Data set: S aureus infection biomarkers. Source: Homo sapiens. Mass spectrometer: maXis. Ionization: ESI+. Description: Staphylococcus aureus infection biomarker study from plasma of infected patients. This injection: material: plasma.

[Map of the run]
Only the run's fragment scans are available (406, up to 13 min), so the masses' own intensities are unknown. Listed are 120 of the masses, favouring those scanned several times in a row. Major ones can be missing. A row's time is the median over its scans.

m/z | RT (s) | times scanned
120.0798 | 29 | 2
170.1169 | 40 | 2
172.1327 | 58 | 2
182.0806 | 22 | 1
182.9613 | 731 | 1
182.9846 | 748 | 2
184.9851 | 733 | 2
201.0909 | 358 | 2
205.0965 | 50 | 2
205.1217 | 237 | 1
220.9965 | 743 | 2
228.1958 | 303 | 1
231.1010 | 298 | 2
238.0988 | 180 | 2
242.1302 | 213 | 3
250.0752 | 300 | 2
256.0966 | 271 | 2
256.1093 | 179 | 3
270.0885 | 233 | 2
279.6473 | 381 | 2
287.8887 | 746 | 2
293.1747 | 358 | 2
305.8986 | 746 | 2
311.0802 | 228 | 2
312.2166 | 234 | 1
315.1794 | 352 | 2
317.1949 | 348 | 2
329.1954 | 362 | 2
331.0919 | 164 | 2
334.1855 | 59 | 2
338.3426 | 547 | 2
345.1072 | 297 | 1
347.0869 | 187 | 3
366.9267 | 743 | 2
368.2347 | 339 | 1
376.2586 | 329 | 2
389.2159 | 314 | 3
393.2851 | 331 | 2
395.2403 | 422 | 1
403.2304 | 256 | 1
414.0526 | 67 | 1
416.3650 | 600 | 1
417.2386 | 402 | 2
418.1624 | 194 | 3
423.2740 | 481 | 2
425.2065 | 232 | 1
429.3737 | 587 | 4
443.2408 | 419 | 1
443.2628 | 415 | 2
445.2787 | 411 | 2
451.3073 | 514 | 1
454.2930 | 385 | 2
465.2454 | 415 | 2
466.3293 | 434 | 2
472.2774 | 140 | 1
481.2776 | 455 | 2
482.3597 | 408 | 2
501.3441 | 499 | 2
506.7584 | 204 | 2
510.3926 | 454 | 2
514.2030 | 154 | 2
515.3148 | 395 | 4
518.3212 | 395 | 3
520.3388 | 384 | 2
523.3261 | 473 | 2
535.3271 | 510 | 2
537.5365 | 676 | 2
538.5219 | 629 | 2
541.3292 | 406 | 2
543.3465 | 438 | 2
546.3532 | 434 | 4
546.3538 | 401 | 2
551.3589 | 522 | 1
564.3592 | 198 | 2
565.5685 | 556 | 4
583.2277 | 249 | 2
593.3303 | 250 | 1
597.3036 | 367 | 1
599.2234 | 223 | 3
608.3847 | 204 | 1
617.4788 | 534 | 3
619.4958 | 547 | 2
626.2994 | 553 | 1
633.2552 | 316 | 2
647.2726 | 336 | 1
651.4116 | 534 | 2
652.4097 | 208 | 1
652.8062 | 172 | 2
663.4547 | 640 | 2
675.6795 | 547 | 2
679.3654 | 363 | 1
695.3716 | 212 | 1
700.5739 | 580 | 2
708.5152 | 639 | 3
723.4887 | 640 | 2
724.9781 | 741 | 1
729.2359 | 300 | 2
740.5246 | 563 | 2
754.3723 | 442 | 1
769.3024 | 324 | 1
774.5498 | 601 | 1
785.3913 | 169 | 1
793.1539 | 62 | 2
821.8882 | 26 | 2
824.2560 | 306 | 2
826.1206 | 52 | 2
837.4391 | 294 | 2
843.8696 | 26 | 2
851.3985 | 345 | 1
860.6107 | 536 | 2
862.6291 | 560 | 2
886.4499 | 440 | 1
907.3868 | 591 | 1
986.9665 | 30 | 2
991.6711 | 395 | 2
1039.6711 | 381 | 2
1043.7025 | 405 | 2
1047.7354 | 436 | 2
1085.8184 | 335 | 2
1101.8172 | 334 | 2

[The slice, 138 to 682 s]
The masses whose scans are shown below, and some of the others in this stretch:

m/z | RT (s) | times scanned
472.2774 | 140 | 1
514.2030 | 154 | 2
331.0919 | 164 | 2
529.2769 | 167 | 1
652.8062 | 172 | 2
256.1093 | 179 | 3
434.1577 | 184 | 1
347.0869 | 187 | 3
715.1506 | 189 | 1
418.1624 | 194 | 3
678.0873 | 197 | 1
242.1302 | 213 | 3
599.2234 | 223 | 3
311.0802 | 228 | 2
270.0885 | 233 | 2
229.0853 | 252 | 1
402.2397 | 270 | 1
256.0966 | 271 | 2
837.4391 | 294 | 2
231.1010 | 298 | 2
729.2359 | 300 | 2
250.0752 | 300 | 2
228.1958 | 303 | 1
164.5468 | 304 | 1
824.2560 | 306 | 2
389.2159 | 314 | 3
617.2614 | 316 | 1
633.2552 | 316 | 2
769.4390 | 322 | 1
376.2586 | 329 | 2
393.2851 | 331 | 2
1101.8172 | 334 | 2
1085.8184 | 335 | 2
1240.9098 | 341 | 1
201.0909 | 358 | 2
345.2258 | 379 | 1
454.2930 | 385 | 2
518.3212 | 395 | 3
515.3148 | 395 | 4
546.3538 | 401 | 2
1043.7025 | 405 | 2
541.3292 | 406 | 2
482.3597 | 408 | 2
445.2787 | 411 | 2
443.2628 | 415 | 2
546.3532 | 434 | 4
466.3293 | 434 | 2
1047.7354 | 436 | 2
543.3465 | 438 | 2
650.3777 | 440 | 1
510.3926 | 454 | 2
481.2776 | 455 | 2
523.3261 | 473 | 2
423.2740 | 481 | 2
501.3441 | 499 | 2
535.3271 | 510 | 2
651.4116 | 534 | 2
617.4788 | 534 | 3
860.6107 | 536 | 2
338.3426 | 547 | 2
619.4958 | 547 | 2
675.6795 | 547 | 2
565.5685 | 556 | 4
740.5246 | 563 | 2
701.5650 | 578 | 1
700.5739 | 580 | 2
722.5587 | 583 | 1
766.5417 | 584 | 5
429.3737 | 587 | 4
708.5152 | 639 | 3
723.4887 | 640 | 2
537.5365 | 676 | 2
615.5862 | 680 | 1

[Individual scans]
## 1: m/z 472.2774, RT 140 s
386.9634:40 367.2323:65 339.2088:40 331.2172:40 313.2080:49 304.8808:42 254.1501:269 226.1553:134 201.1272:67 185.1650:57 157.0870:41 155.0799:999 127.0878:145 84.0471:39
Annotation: Assigned ions: 201.1272 C14H17O+, 155.0799 C7H11N2O2+. C21H38N5O7+; most likely C21H37N5O7 as [M+H]+. No structure assigned. Class: Polypeptides.

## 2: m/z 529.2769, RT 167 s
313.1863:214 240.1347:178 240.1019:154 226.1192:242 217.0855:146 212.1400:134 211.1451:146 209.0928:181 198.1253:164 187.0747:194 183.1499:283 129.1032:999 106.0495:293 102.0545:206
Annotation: Fragments with one fitting formula: 106.0495 C3H8NO3+, 102.0545 C4H8NO2+. Formula: undetermined. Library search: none.

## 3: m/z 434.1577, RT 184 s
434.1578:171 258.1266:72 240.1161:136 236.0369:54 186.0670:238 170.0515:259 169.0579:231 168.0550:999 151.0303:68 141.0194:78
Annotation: Peaks explained: 258.1266 C13H21ClNO2+, 240.1161 C13H19ClNO+, 186.0670 C9H13ClNO+, 151.0303 C9H8Cl+. Tentative composition C19H29ClNO8+.

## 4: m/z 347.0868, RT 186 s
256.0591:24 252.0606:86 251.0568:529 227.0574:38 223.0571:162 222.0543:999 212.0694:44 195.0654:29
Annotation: Fragments: 222.0543 C14H8NO2+, 212.0694 C13H10NO2+. Tentatively COC(=O)c1c(C)nc(CO)c(C(=O)O)c1-c1ccccc1[N+](=O)[O-] or a related isomer (C16H14N2O7, [M+H]+). Class: Benzene and substituted derivatives.
Candidates for C16H14N2O7 [M+H]+, with the chance of each:
COC(=O)c1c(C)nc(CO)c(C(=O)O)c1-c1ccccc1[N+](=O)[O-], p=0.35
COC(=O)c1c(C)nc(CO)c(C(=O)O)c1-c1cccc([N+](=O)[O-])c1 (in silico), p=0.04
other, p=0.61

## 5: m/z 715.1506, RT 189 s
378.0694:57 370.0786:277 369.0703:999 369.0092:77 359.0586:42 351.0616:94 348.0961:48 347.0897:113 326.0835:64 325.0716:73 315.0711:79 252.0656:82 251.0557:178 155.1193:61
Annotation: Appears at about the same time as scan 4, and the two masses fit one molecule, C16H14N2O7, as [M+H]+ there and [2M+Na]+ here. Tentatively COC(=O)c1c(C)nc(CO)c(C(=O)O)c1-c1ccccc1[N+](=O)[O-] or a related isomer (C16H14N2O7, [2M+Na]+). Class: Benzene and substituted derivatives. Another ion of the same compound would help confirm this.

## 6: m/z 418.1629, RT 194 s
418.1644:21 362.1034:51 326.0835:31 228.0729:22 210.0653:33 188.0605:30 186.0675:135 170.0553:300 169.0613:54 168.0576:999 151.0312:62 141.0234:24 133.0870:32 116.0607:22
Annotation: Assigned ions: 186.0675 C9H13ClNO+, 168.0576 C9H11ClN+. Likely CC(NC(C)(C)C)C(OC1OC(C(=O)O)C(O)C(O)C1O)c1cccc(Cl)c1 or a close isomer (C19H28ClNO7, [M+H]+).

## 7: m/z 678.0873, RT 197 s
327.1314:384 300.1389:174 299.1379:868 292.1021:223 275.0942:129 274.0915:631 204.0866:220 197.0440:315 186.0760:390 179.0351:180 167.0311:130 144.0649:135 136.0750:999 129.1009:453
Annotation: Fragments with one fitting formula: 144.0649 C6H10NO3+. Formula: undetermined. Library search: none.

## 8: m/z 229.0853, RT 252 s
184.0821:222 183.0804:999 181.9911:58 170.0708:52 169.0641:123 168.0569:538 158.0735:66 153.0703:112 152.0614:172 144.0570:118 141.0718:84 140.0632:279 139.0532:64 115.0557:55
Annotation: Precursor loses CH2O2 to 183.0804, C2H4O2 to 169.0641. Fragments: 183.0804 C13H11O+, 169.0641 C12H9O+, 153.0703 C12H9+. C14H13O3+; most likely C14H12O3 as [M+H]+. No structure assigned. Class: Naphthalenes.
Candidates for C14H12O3 [M+H]+, with the chance of each:
2-(6-methoxynaphthalen-2-yl)prop-2-enoic acid, C=C(C(=O)O)c1ccc2cc(OC)ccc2c1, p=0.06
2-(4-methoxynaphthalen-1-yl)prop-2-enoic acid, C=C(C(=O)O)c1ccc(OC)c2ccccc12, p=0.04
other, p=0.90

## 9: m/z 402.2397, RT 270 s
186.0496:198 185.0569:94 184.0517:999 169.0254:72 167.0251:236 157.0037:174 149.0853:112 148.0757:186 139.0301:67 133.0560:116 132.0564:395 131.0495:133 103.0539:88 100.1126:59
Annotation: Fragments with one fitting formula: 103.0539 C8H7+, 100.1126 C6H14N+. Formula: undetermined. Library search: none.

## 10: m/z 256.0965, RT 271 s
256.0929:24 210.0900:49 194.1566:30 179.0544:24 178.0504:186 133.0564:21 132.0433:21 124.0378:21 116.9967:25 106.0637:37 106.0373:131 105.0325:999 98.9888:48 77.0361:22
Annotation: Precursor loses C6H6 to 178.0504. Assigned ions: 210.0900 C14H12NO+, 178.0504 C9H8NO3+, 105.0325 C7H5O+. [M+H]+ of C15H13NO3, probably ketorolac, O=C(c1ccccc1)c1ccc2n1CCC2C(=O)O.
Candidates for C15H13NO3 [M+H]+, with the chance of each:
ketorolac, O=C(c1ccccc1)c1ccc2n1CCC2C(=O)O, p=0.71
3-(4-benzoyl-1-methylpyrrol-2-yl)prop-2-enoic acid, Cn1cc(C(=O)c2ccccc2)cc1C=CC(=O)O, p=0.04
other, p=0.25

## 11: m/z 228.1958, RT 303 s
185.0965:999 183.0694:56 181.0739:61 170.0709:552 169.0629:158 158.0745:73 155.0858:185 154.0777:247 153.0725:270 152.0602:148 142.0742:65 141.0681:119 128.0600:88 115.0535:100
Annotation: Tentative composition C13H26NO2+. Much of the strong signal is not assigned to this ion.

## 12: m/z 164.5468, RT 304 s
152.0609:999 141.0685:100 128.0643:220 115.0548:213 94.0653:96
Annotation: Formula: undetermined. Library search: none.

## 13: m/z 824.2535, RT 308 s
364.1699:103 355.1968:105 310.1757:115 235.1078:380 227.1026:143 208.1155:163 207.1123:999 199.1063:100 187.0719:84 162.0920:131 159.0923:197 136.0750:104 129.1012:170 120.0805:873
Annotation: Fragments with one fitting formula: 120.0805 C8H10N+. Often a marker: 120.0805 (phenylalanine immonium); isomers are possible. Formula: undetermined. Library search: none.

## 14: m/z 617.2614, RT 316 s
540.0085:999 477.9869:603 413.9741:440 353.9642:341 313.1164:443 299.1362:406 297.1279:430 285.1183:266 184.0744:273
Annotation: Tentative composition C33H37N4O8+. This scan alone may not settle the call. Much of the strong signal is not assigned to this ion.

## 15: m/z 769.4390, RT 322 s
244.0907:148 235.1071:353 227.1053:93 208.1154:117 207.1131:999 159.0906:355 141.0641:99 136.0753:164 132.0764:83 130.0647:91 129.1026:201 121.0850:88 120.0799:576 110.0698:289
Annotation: Fragments with one fitting formula: 130.0647 C9H8N+, 129.1026 C6H13N2O+. Formula: undetermined. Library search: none.

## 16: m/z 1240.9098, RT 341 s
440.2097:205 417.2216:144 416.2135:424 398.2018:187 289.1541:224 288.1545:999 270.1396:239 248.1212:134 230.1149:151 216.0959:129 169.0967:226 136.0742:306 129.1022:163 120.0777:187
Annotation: Formula: undetermined. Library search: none.

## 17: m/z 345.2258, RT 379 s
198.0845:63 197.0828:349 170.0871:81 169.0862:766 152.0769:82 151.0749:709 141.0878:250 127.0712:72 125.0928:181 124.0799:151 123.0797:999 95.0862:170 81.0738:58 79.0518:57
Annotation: Assigned product ions: 169.0862 C9H13O3+, 151.0749 C9H11O2+, 123.0797 C8H11O+. Tentative composition C18H33O6+.
Candidates for C18H32O6 [M+H]+, with the chance of each:
CC(C)(C)OC(=O)C(C)(CCCCCC(=O)O)C(=O)OC(C)(C)C, p=0.10
other, p=0.90

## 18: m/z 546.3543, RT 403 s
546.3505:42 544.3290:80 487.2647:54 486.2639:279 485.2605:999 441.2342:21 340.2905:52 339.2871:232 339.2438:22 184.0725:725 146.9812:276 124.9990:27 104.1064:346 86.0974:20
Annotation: Fragment formulas: 184.0725 C5H15NO4P+, 104.1064 C5H14NO+. Composition C28H53NO7P+; not identified further.

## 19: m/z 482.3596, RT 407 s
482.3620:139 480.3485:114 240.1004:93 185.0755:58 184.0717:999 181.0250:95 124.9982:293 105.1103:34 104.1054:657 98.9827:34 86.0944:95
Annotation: Fragment formulas: 184.0717 C5H15NO4P+, 181.0250 C5H10O5P+, 124.9982 C2H6O4P+, 104.1054 C5H14NO+. Likely the lipid LPC O-16:0 (C24H52NO6P, [M+H]+).

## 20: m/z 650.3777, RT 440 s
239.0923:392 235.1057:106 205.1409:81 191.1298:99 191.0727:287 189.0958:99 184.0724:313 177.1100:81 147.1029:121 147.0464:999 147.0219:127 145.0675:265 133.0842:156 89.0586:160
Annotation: Fragments with one fitting formula: 89.0586 C4H9O2+. Often a marker: 89.0586 (polyethylene glycol unit); isomers are possible. Formula: undetermined. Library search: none.

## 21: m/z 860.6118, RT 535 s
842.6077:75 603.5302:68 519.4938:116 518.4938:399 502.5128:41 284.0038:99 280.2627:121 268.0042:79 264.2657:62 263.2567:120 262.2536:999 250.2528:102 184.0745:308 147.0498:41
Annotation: Formula: undetermined. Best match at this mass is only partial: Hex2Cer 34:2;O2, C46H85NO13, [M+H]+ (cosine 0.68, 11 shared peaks).

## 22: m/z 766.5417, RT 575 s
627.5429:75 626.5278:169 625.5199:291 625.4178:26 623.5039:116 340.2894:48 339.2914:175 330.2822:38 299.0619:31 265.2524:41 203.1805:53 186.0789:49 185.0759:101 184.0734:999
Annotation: Precursor loses C2H8NO4P to 625.5199. Composition C43H77NO8P+; not identified further. Class: Glycerophospholipids. This scan alone may not settle the call.

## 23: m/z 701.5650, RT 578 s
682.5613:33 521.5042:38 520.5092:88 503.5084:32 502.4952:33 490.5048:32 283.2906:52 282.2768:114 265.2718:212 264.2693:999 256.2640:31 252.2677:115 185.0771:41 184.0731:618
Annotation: Tentative formulas, best first: C39H77N2O8+ 0.08. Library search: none.

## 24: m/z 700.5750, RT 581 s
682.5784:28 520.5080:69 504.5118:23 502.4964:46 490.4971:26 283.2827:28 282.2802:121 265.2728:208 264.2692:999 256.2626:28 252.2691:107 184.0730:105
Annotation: Peaks explained: 520.5080 C34H66NO2+, 282.2802 C18H36NO+, 264.2692 C18H34N+, 252.2691 C17H34N+. hexosylceramide; HexCer 18:1;O2/16:0; C40H77NO8; [M+H]+. Double-bond positions are not determined.

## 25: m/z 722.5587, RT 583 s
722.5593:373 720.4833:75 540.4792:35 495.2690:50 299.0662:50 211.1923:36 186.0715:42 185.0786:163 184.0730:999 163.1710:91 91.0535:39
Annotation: Appears at about the same time as scan 24, and the two masses fit one molecule, C40H77NO8, as [M+H]+ there and [M+Na]+ here. Going by this scan only: Tentative formulas, best first: C42H76NO8+ 0.24. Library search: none.

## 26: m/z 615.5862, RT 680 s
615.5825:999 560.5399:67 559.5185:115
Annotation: Reads as inorganic or metal-containing ion. This scan alone may not settle the call.

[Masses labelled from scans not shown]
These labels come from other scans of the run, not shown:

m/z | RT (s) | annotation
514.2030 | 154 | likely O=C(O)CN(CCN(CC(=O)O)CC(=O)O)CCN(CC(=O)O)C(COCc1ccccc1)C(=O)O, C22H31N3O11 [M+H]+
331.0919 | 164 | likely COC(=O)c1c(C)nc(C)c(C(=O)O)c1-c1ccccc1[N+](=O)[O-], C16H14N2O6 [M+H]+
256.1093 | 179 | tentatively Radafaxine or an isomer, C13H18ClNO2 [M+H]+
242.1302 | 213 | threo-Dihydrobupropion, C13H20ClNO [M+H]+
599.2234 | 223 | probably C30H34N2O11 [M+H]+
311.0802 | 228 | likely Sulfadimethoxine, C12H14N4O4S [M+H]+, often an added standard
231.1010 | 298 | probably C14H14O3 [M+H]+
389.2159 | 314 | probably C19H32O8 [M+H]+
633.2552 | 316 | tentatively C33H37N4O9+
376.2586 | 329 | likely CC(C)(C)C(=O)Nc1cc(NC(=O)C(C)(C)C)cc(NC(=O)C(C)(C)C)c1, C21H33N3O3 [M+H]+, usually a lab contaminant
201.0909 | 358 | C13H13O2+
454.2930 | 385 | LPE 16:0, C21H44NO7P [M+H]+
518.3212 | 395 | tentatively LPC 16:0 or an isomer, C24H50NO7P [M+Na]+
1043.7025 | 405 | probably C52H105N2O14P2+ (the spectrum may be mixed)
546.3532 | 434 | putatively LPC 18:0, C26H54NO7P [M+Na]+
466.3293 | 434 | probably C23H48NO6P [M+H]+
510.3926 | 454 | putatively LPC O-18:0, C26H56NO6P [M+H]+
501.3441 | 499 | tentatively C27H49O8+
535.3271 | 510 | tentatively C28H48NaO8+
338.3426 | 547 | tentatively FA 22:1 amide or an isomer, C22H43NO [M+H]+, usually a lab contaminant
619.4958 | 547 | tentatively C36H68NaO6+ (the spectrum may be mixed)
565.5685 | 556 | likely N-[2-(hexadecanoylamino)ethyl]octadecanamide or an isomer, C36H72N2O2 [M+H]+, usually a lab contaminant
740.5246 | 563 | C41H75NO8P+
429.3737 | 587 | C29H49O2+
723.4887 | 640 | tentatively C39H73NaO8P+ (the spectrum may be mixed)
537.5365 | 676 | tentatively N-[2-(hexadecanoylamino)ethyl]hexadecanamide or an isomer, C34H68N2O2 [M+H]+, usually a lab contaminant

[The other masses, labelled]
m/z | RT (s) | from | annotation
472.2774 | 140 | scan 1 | probably C21H37N5O7 [M+H]+
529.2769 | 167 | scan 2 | unlabelled
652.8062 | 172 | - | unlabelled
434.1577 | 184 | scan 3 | tentatively C19H29ClNO8+
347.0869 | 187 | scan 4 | tentatively COC(=O)c1c(C)nc(CO)c(C(=O)O)c1-c1ccccc1[N+](=O)[O-] or an isomer, C16H14N2O7 [M+H]+
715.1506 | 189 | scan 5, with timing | probably [2M+Na]+ of the molecule that gives 347.0869 (C16H14N2O7)
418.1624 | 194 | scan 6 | likely CC(NC(C)(C)C)C(OC1OC(C(=O)O)C(O)C(O)C1O)c1cccc(Cl)c1 or an isomer, C19H28ClNO7 [M+H]+
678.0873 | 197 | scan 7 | unlabelled
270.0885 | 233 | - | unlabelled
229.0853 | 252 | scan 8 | probably C14H12O3 [M+H]+
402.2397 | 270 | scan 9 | unlabelled
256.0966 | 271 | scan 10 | likely ketorolac, C15H13NO3 [M+H]+
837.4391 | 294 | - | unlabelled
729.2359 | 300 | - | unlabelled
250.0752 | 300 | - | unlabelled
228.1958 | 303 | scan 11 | tentatively C13H26NO2+ (the spectrum may be mixed)
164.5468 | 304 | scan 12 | unlabelled
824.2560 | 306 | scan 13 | unlabelled
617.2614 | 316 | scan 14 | tentatively C33H37N4O8+ (the spectrum may be mixed)
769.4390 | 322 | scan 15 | unlabelled
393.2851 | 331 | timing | probably [M+NH4]+ of the molecule that gives 376.2586 (C21H33N3O3), usually a lab contaminant
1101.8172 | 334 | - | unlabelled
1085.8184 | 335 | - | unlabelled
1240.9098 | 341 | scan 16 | unlabelled
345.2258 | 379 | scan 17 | tentatively C18H33O6+
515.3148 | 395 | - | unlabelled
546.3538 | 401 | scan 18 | probably C28H53NO7P+
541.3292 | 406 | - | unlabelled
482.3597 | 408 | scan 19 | likely LPC O-16:0, C24H52NO6P [M+H]+
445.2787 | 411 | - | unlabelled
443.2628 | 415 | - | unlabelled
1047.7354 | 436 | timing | probably [2M+H]+ of the molecule that gives 546.3532 (putatively LPC 18:0)
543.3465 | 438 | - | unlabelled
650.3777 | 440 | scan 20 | unlabelled
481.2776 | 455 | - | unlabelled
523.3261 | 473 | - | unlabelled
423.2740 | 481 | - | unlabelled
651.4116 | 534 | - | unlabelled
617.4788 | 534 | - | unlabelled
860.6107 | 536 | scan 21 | unlabelled
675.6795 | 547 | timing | probably [2M+H]+ of the molecule that gives 338.3426 (tentatively FA 22:1 amide or an isomer), usually a lab contaminant
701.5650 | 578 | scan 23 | unlabelled
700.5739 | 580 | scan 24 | HexCer 18:1;O2/16:0, C40H77NO8 [M+H]+
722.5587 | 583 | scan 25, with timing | probably [M+Na]+ of the molecule that gives 700.5739 (HexCer 18:1;O2/16:0)
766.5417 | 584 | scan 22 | probably C43H77NO8P+
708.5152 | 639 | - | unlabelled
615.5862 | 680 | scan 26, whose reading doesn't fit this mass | unlabelled

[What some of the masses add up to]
- At 187 s, 2 masses probably come from one molecule, tentatively COC(=O)c1c(C)nc(CO)c(C(=O)O)c1-c1ccccc1[N+](=O)[O-] or an isomer (C16H14N2O7): 347.0869 [M+H]+ and 715.1506 [2M+Na]+.
- At 329 s, 2 masses probably come from one molecule, likely CC(C)(C)C(=O)Nc1cc(NC(=O)C(C)(C)C)cc(NC(=O)C(C)(C)C)c1 (C21H33N3O3), usually a lab contaminant: 376.2586 [M+H]+ and 393.2851 [M+NH4]+.
- At 434 s, 2 masses probably come from one molecule, putatively LPC 18:0 (C26H54NO7P): 546.3532 [M+Na]+ and 1047.7354 [2M+H]+.
- At 547 s, 2 masses probably come from one molecule, tentatively FA 22:1 amide or an isomer (C22H43NO), usually a lab contaminant: 338.3426 [M+H]+ and 675.6795 [2M+H]+.
- At 580 s, 2 masses probably come from one molecule, HexCer 18:1;O2/16:0 (C40H77NO8): 700.5739 [M+H]+ and 722.5587 [M+Na]+.